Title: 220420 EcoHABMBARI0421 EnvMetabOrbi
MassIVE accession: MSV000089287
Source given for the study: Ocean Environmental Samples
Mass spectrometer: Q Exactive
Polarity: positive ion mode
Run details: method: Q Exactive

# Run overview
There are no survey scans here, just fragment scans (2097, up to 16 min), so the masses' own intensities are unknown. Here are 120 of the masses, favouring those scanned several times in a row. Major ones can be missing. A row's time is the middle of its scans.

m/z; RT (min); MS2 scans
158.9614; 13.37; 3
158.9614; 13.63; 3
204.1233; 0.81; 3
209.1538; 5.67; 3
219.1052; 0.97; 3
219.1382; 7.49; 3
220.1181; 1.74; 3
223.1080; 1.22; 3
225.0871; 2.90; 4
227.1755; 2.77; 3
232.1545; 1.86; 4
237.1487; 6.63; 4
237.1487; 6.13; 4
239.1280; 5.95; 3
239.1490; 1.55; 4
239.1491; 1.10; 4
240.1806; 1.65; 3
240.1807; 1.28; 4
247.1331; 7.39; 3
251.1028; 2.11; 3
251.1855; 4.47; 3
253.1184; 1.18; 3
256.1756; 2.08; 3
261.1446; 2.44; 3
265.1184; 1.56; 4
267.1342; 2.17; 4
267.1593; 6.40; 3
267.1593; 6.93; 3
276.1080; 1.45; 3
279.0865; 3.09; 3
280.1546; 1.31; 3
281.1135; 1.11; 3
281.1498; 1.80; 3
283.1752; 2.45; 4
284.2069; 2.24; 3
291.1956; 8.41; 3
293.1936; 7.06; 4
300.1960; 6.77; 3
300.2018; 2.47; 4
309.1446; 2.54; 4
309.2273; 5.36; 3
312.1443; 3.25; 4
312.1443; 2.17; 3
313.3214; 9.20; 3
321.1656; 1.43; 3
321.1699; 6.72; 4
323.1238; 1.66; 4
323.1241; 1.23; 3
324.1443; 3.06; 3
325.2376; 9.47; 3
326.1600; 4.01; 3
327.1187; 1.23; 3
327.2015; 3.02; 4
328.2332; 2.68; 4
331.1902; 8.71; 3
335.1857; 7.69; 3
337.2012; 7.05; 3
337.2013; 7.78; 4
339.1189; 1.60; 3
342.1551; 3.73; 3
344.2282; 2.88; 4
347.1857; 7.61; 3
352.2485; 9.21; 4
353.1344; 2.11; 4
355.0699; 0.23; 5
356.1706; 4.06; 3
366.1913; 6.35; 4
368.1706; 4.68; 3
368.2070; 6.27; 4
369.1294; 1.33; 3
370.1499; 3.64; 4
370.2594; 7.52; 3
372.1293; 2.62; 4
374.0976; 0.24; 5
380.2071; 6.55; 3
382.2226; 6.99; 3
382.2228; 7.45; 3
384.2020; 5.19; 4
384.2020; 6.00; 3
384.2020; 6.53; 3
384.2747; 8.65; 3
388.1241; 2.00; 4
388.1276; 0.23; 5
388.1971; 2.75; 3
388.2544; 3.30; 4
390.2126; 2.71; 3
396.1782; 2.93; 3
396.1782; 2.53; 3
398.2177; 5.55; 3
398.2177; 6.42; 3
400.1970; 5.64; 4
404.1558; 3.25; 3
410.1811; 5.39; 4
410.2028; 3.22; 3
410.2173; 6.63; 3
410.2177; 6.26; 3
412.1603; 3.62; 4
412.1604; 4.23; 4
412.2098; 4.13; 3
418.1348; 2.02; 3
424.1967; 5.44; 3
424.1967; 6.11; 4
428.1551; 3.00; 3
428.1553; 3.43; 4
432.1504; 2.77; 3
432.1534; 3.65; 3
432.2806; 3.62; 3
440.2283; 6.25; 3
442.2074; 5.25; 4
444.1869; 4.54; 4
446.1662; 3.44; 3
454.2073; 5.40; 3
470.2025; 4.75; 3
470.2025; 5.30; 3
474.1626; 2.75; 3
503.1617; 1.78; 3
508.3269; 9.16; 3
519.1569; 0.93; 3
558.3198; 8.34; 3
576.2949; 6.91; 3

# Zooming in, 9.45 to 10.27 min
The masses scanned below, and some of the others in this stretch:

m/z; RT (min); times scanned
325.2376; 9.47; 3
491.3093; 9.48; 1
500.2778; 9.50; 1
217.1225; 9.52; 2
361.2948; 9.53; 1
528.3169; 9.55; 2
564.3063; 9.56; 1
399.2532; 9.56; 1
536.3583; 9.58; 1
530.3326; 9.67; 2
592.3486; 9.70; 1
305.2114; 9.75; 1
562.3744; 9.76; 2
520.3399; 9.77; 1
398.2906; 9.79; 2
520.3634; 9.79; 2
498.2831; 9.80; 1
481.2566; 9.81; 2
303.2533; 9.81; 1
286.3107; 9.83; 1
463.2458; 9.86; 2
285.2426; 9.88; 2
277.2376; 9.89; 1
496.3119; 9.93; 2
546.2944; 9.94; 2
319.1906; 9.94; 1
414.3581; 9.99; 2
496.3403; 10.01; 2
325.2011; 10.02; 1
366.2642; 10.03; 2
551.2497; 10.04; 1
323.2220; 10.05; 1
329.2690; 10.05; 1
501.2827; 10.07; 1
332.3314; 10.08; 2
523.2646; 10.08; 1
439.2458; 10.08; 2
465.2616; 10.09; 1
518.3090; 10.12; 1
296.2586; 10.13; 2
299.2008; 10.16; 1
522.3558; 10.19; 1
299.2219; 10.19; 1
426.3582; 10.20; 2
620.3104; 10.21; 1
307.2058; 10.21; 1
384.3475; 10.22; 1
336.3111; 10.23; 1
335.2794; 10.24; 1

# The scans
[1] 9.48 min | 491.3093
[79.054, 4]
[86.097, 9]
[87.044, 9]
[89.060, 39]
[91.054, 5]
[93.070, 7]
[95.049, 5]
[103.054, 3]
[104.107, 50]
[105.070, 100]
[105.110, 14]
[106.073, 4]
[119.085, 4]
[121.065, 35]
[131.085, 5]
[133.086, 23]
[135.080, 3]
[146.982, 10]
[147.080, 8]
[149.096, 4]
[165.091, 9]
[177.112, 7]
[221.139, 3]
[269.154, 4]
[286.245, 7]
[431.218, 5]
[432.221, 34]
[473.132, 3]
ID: By mass alone: 165.091 C10H13O2+, 133.086 C6H13O3+, 131.085 C10H11+, 121.065 C8H9O+, 105.070 C8H9+, 104.107 C5H14NO+, 93.070 C7H9+, 89.060 C4H9O2+, 87.044 C4H7O2+, 86.097 C5H12N+. Possible markers: 133.086 (polyethylene glycol unit), 104.107 (choline), 89.060 (polyethylene glycol unit). Candidate ion formulas, none certain: C25H44N2NaO6+, score 0.16.

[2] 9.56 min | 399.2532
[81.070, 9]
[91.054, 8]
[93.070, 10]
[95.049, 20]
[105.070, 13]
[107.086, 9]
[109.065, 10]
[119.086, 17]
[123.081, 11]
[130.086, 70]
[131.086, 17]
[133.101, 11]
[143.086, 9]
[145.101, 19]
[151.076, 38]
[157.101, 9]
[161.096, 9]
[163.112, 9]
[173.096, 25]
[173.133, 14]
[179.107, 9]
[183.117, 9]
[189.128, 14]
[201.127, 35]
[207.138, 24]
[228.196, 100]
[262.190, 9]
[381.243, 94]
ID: Tentative composition C25H35O4+. Estimated probability 0.72.
Peak assignments:
  381.243 C25H33O3+ (loss of H2O)
  207.138 C13H19O2+
  201.127 C14H17O+
  189.128 C13H17O+
  183.117 C14H15+
  179.107 C11H15O2+
  173.133 C13H17+
  173.096 C12H13O+
  163.112 C11H15O+
  161.096 C11H13O+
  157.101 C12H13+
  151.076 C9H11O2+
  145.101 C11H13+
  143.086 C11H11+
  133.101 C10H13+
  131.086 C10H11+
  123.081 C8H11O+
  119.086 C9H11+
  109.065 C7H9O+
  107.086 C8H11+
  105.070 C8H9+
  95.049 C6H7O+
  93.070 C7H9+
  91.054 C7H7+
  81.070 C6H9+

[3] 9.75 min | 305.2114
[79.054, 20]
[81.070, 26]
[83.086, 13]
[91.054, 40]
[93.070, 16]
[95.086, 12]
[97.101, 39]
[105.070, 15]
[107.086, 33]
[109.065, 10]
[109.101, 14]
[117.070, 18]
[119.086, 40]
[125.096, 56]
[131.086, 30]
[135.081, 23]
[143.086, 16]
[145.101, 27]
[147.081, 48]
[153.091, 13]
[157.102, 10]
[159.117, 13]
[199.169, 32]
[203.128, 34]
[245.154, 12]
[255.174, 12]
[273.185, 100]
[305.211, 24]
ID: Likely formula C19H28O3 ([M+H]+, ion C19H29O3+). Estimated probability 0.85.
Peak assignments:
  305.211 precursor
  273.185 C18H25O2+ (loss of CH4O)
  255.174 C18H23O+
  245.154 C16H21O2+ (loss of C3H8O)
  199.169 C12H23O2+
  159.117 C12H15+
  157.102 C12H13+
  153.091 C9H13O2+
  147.081 C10H11O+
  145.101 C11H13+
  143.086 C11H11+
  135.081 C9H11O+
  131.086 C10H11+
  125.096 C8H13O+
  119.086 C9H11+
  117.070 C9H9+
  109.101 C8H13+
  109.065 C7H9O+
  107.086 C8H11+
  105.070 C8H9+
  97.101 C7H13+
  95.086 C7H11+
  93.070 C7H9+
  91.054 C7H7+
  83.086 C6H11+
  81.070 C6H9+
  79.054 C6H7+

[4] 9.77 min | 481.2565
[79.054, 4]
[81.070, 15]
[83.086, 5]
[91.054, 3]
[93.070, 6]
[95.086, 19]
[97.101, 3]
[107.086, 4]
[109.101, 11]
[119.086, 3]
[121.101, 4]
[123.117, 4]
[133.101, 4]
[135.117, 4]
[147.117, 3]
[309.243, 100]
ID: [M+H]+ of LPG 16:2, C22H41O9P. Estimated probability 0.91.
Peak assignments:
  309.243 C19H33O3+
  135.117 C10H15+
  133.101 C10H13+
  123.117 C9H15+
  121.101 C9H13+
  109.101 C8H13+
  95.086 C7H11+
  93.070 C7H9+
  83.086 C6H11+
  81.070 C6H9+
  79.054 C6H7+

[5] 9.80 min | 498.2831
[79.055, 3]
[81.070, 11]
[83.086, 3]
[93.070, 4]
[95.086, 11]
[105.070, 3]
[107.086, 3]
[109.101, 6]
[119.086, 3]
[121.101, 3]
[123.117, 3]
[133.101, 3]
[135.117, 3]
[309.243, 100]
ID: Comes out with scan 4, and together they fit one molecule, C22H41O9P, as [M+H]+ there and [M+NH4]+ here. So this ion is probably C22H45NO9P+.
Peak assignments:
  309.243 C19H33O3+
  109.101 C8H13+
  95.086 C7H11+
  81.070 C6H9+

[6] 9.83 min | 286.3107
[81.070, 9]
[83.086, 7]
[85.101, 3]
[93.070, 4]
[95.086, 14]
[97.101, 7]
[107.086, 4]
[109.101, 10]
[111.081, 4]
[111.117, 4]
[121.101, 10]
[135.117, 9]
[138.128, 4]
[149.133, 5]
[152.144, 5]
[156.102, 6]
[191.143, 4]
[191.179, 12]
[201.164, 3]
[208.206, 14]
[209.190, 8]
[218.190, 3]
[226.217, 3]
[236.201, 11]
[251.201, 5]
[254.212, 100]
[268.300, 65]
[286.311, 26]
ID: Likely formula C18H39NO ([M+H]+, ion C18H40NO+). Some main peaks are unassigned, so the spectrum may be mixed.

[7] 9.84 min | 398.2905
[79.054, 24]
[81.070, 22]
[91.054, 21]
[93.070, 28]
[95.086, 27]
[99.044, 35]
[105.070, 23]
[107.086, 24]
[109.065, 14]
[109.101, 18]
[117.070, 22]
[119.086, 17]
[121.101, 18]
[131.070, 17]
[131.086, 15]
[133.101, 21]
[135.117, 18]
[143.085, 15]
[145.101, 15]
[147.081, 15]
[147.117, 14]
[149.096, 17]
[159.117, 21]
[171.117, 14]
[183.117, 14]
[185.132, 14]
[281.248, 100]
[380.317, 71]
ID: Likely formula C22H36O5 ([M+NH4]+, ion C22H40NO5+). Estimated probability 0.83.
Peak assignments:
  281.248 C18H33O2+
  185.132 C14H17+
  183.117 C14H15+
  171.117 C13H15+
  159.117 C12H15+
  149.096 C10H13O+
  147.117 C11H15+
  147.081 C10H11O+
  145.101 C11H13+
  143.085 C11H11+
  135.117 C10H15+
  133.101 C10H13+
  131.086 C10H11+
  131.070 C6H11O3+
  121.101 C9H13+
  119.086 C9H11+
  117.070 C9H9+
  109.101 C8H13+
  109.065 C7H9O+
  107.086 C8H11+
  105.070 C8H9+
  99.044 C5H7O2+
  95.086 C7H11+
  93.070 C7H9+
  91.054 C7H7+
  81.070 C6H9+
  79.054 C6H7+

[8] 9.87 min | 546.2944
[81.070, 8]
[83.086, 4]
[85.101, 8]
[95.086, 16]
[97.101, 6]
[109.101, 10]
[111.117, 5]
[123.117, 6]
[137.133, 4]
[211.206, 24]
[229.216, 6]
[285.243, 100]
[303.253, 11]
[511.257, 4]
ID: A weak lead: SQMG 14:0, C23H44O11S, [M+NH4]+. Estimated probability 0.67.
Peak assignments:
  303.253 C17H35O4+
  285.243 C17H33O3+
  229.216 C14H29O2+
  211.206 C14H27O+
  123.117 C9H15+
  111.117 C8H15+
  109.101 C8H13+
  97.101 C7H13+
  95.086 C7H11+
  85.101 C6H13+
  81.070 C6H9+

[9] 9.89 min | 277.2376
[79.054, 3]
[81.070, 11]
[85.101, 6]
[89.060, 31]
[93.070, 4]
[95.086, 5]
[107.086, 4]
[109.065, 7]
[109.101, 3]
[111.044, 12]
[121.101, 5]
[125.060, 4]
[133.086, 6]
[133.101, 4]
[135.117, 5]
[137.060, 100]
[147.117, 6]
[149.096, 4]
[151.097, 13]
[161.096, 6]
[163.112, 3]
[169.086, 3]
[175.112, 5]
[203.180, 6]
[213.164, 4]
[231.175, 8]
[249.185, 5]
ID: Likely formula C15H32O4 ([M+H]+, ion C15H33O4+).

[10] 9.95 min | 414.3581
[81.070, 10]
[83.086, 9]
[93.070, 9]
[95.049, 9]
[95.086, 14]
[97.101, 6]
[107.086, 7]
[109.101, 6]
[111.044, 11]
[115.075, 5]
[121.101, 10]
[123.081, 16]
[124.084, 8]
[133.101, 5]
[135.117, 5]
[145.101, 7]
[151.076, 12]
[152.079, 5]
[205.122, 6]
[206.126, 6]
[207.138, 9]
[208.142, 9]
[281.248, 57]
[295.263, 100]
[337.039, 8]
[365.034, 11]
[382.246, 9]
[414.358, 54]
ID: Tentative composition C24H48NO4+. Estimated probability 0.84.
Peak assignments:
  414.358 precursor
  295.263 C19H35O2+
  281.248 C18H33O2+
  207.138 C13H19O2+
  205.122 C13H17O2+
  151.076 C9H11O2+
  145.101 C11H13+
  135.117 C10H15+
  133.101 C10H13+
  123.081 C8H11O+
  121.101 C9H13+
  115.075 C6H11O2+
  111.044 C6H7O2+
  109.101 C8H13+
  107.086 C8H11+
  97.101 C7H13+
  95.086 C7H11+
  95.049 C6H7O+
  93.070 C7H9+
  83.086 C6H11+
  81.070 C6H9+

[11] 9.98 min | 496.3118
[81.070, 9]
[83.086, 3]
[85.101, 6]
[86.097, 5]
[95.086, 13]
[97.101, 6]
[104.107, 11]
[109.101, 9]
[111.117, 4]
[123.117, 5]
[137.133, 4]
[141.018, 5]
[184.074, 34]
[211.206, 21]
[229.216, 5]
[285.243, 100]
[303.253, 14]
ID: By mass alone: 109.101 C8H13+, 104.107 C5H14NO+, 97.101 C7H13+, 95.086 C7H11+, 85.101 C6H13+, 81.070 C6H9+.

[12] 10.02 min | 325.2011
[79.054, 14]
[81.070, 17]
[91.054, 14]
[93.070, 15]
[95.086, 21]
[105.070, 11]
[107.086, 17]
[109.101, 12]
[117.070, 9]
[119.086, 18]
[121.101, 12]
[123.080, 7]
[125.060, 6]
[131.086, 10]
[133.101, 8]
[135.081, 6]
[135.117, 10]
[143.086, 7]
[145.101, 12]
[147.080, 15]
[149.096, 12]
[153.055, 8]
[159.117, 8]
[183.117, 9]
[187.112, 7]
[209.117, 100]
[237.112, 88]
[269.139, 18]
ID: Likely formula C18H28O5 ([M+H]+, ion C18H29O5+). Estimated probability 0.84.
Peak assignments:
  269.139 C14H21O5+ (loss of C4H8)
  237.112 C13H17O4+ (loss of C5H12O)
  209.117 C12H17O3+
  159.117 C12H15+
  153.055 C8H9O3+
  149.096 C10H13O+
  147.080 C10H11O+
  145.101 C11H13+
  143.086 C11H11+
  135.117 C10H15+
  135.081 C9H11O+
  133.101 C10H13+
  131.086 C10H11+
  125.060 C7H9O2+
  123.080 C8H11O+
  121.101 C9H13+
  119.086 C9H11+
  117.070 C9H9+
  109.101 C8H13+
  107.086 C8H11+
  105.070 C8H9+
  95.086 C7H11+
  93.070 C7H9+
  91.054 C7H7+
  81.070 C6H9+
  79.054 C6H7+

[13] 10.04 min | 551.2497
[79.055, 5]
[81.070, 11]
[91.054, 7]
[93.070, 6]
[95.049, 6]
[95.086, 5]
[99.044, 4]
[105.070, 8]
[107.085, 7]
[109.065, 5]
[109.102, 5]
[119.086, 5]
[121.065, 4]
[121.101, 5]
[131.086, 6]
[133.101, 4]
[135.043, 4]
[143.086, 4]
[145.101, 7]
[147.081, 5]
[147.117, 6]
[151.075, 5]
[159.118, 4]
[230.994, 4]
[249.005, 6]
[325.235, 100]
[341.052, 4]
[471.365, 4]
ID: A weak lead: SQMG 14:0, C23H44O11S, [M+Na]+. Estimated probability 0.65.
Peak assignments:
  325.235 C17H34NaO4+
  249.005 C6H10NaO7S+
  159.118 C12H15+
  151.075 C9H11O2+
  147.117 C11H15+
  147.081 C10H11O+
  145.101 C11H13+
  143.086 C11H11+
  133.101 C10H13+
  131.086 C10H11+
  121.101 C9H13+
  119.086 C9H11+
  109.102 C8H13+
  109.065 C7H9O+
  107.085 C8H11+
  105.070 C8H9+
  99.044 C5H7O2+
  95.086 C7H11+
  95.049 C6H7O+
  93.070 C7H9+
  91.054 C7H7+
  81.070 C6H9+
  79.055 C6H7+

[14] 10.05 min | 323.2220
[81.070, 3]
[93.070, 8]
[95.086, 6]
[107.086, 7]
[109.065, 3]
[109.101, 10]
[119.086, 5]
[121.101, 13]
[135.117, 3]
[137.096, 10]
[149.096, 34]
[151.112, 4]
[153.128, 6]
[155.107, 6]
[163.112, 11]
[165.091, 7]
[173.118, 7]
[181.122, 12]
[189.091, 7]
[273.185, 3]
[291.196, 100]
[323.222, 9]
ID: A weak lead: FA 18:4;O2 methyl ester, C19H30O4, [M+H]+. Estimated probability 0.55.
Peak assignments:
  323.222 precursor
  291.196 C18H27O3+ (loss of CH4O)
  181.122 C11H17O2+
  173.118 C9H17O3+
  165.091 C10H13O2+
  163.112 C11H15O+
  155.107 C9H15O2+
  153.128 C10H17O+
  151.112 C10H15O+
  149.096 C10H13O+
  137.096 C9H13O+
  121.101 C9H13+
  119.086 C9H11+
  109.101 C8H13+
  107.086 C8H11+
  95.086 C7H11+
  93.070 C7H9+

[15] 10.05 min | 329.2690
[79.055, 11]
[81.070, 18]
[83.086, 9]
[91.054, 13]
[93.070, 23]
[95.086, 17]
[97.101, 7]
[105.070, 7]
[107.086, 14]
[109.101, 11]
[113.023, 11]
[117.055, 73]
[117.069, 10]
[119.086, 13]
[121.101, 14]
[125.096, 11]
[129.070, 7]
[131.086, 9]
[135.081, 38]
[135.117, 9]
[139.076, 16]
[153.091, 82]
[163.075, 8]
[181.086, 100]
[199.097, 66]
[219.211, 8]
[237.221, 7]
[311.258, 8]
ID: Tentative composition C19H37O4+. Estimated probability 0.72.
Peak assignments:
  311.258 C19H35O3+ (loss of H2O)
  237.221 C16H29O+ (loss of C3H8O3)
  219.211 C16H27+
  153.091 C9H13O2+
  139.076 C8H11O2+
  135.117 C10H15+
  135.081 C9H11O+
  131.086 C10H11+
  129.070 C10H9+
  125.096 C8H13O+
  121.101 C9H13+
  119.086 C9H11+
  117.055 C5H9O3+
  113.023 C5H5O3+
  109.101 C8H13+
  107.086 C8H11+
  105.070 C8H9+
  97.101 C7H13+
  95.086 C7H11+
  93.070 C7H9+
  91.054 C7H7+
  83.086 C6H11+
  81.070 C6H9+
  79.055 C6H7+

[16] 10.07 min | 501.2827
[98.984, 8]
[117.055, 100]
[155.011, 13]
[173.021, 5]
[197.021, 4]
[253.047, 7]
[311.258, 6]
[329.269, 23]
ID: A weak lead: LPG 16:0;O, C22H45O10P, [M+H]+. Estimated probability 0.63.
Peak assignments:
  329.269 C19H37O4+
  311.258 C19H35O3+
  253.047 C8H14O7P+
  197.021 C5H10O6P+
  173.021 C3H10O6P+
  155.011 C3H8O5P+
  117.055 C5H9O3+
  98.984 H4O4P+

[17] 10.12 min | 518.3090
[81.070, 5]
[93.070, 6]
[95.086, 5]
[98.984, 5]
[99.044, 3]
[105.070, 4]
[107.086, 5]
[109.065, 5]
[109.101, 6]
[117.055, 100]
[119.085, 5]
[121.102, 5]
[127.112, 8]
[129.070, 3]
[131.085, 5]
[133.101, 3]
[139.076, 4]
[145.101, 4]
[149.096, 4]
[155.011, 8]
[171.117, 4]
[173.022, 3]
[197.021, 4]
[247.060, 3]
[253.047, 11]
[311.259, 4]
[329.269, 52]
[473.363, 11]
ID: Elutes with scan 16, and together they fit one molecule, C22H45O10P, as [M+H]+ there and [M+NH4]+ here. So this ion is probably C22H49NO10P+.
Peak assignments:
  329.269 C19H37O4+
  311.259 C19H35O3+
  253.047 C8H14O7P+
  155.011 C3H8O5P+
  145.101 C11H13+
  131.085 C10H11+
  127.112 C8H15O+
  121.102 C9H13+
  119.085 C9H11+
  117.055 C5H9O3+
  109.101 C8H13+
  109.065 C7H9O+
  107.086 C8H11+
  98.984 H4O4P+
  95.086 C7H11+
  93.070 C7H9+
  81.070 C6H9+

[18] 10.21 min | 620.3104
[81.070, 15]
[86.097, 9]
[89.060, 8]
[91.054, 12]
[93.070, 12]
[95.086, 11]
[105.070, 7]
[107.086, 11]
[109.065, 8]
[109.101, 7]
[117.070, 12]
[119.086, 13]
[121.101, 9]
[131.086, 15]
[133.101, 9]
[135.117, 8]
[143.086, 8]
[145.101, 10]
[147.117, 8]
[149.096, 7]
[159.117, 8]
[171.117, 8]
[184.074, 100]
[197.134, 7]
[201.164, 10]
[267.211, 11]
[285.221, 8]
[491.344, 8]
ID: By mass alone: 171.117 C13H15+, 159.117 C12H15+, 149.096 C10H13O+, 147.117 C11H15+, 145.101 C11H13+, 143.086 C11H11+, 135.117 C10H15+, 133.101 C10H13+, 131.086 C10H11+, 121.101 C9H13+, 119.086 C9H11+, 117.070 C9H9+, 109.101 C8H13+, 109.065 C7H9O+, 107.086 C8H11+, 105.070 C8H9+, 95.086 C7H11+, 93.070 C7H9+, 91.054 C7H7+, 89.060 C4H9O2+, 86.097 C5H12N+, 81.070 C6H9+.

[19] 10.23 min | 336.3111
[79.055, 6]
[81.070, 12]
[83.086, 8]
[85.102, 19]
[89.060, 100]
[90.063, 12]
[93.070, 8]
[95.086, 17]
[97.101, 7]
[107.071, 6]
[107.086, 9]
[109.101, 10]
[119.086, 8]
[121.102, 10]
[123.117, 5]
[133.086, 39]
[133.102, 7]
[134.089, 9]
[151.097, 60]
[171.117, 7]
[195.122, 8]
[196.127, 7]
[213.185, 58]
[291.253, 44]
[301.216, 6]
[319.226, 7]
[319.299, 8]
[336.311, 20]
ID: [M+NH4]+ of C18H38O4; probably Triethylene Glycol Monododecyl Ether, CCCCCCCCCCCCOCCOCCOCCO or a near isomer. Estimated probability 0.86.
Candidates for C18H38O4 [M+NH4]+, with the chance of each:
  Triethylene Glycol Monododecyl Ether, CCCCCCCCCCCCOCCOCCOCCO: 0.43
  other: 0.57
Peak assignments:
  336.311 precursor
  291.253 C16H35O4+ (loss of C2H7N)
  151.097 C6H15O4+
  133.102 C10H13+
  123.117 C9H15+
  121.102 C9H13+
  119.086 C9H11+
  109.101 C8H13+
  107.086 C8H11+
  107.071 C4H11O3+
  97.101 C7H13+
  95.086 C7H11+
  93.070 C7H9+
  85.102 C6H13+
  83.086 C6H11+
  81.070 C6H9+
  79.055 C6H7+

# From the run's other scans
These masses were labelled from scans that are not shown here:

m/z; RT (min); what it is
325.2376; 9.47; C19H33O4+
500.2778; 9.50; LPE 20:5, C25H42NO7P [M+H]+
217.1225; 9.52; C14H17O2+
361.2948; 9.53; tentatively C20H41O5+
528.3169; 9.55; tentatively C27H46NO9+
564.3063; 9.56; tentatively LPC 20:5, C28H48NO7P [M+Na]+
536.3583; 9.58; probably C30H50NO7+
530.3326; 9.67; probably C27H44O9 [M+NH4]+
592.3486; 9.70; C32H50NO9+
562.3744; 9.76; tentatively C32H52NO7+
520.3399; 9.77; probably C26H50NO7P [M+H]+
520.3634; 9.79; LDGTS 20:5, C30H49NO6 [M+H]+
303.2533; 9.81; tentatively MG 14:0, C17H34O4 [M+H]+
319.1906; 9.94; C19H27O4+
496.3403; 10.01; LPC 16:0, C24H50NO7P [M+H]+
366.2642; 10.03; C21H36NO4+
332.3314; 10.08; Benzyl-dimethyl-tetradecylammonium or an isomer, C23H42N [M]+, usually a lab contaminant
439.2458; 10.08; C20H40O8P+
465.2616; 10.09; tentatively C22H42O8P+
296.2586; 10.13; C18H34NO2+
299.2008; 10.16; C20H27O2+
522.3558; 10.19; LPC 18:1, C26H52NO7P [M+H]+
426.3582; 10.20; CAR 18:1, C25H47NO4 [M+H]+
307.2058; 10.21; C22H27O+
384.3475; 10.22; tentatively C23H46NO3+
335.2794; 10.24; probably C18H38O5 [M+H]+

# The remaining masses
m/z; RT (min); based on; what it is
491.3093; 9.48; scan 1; unlabelled
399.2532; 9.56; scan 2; tentatively C25H35O4+
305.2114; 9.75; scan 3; probably C19H28O3 [M+H]+
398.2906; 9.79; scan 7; probably C22H36O5 [M+NH4]+
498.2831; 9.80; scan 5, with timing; probably [M+NH4]+ of the molecule that gives 481.2566 (LPG 16:2)
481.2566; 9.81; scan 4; LPG 16:2, C22H41O9P [M+H]+
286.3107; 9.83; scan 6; probably C18H39NO [M+H]+ (the spectrum may be mixed)
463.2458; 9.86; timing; probably [M+H-H2O]+ of the molecule that gives 481.2566 (LPG 16:2)
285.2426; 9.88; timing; probably [M+H-H2O]+ of the molecule that gives 303.2533 (tentatively MG 14:0)
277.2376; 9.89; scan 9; probably C15H32O4 [M+H]+
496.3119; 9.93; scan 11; unlabelled
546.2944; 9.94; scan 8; tentatively SQMG 14:0, C23H44O11S [M+NH4]+
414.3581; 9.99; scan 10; tentatively C24H48NO4+
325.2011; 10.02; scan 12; probably C18H28O5 [M+H]+
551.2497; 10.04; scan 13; tentatively SQMG 14:0, C23H44O11S [M+Na]+
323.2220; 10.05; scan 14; tentatively FA 18:4;O2 methyl ester, C19H30O4 [M+H]+
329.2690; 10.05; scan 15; tentatively C19H37O4+
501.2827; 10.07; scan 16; tentatively LPG 16:0;O, C22H45O10P [M+H]+
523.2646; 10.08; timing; probably [M+Na]+ of the molecule that gives 501.2827 (tentatively LPG 16:0;O)
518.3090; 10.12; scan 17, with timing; probably [M+NH4]+ of the molecule that gives 501.2827 (tentatively LPG 16:0;O)
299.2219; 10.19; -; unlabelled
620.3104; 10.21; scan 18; unlabelled
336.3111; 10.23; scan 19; likely Triethylene Glycol Monododecyl Ether or an isomer, C18H38O4 [M+NH4]+, usually a lab contaminant

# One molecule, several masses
- At 9.81 min, 3 masses probably come from one molecule, LPG 16:2 (C22H41O9P): 481.2566 [M+H]+, 498.2831 [M+NH4]+ and 463.2458 [M+H-H2O]+.
- At 9.81 min, 2 masses probably come from one molecule, tentatively MG 14:0 (C17H34O4): 303.2533 [M+H]+ and 285.2426 [M+H-H2O]+.
- At 10.07 min, 3 masses probably come from one molecule, tentatively LPG 16:0;O (C22H45O10P): 501.2827 [M+H]+, 523.2646 [M+Na]+ and 518.3090 [M+NH4]+.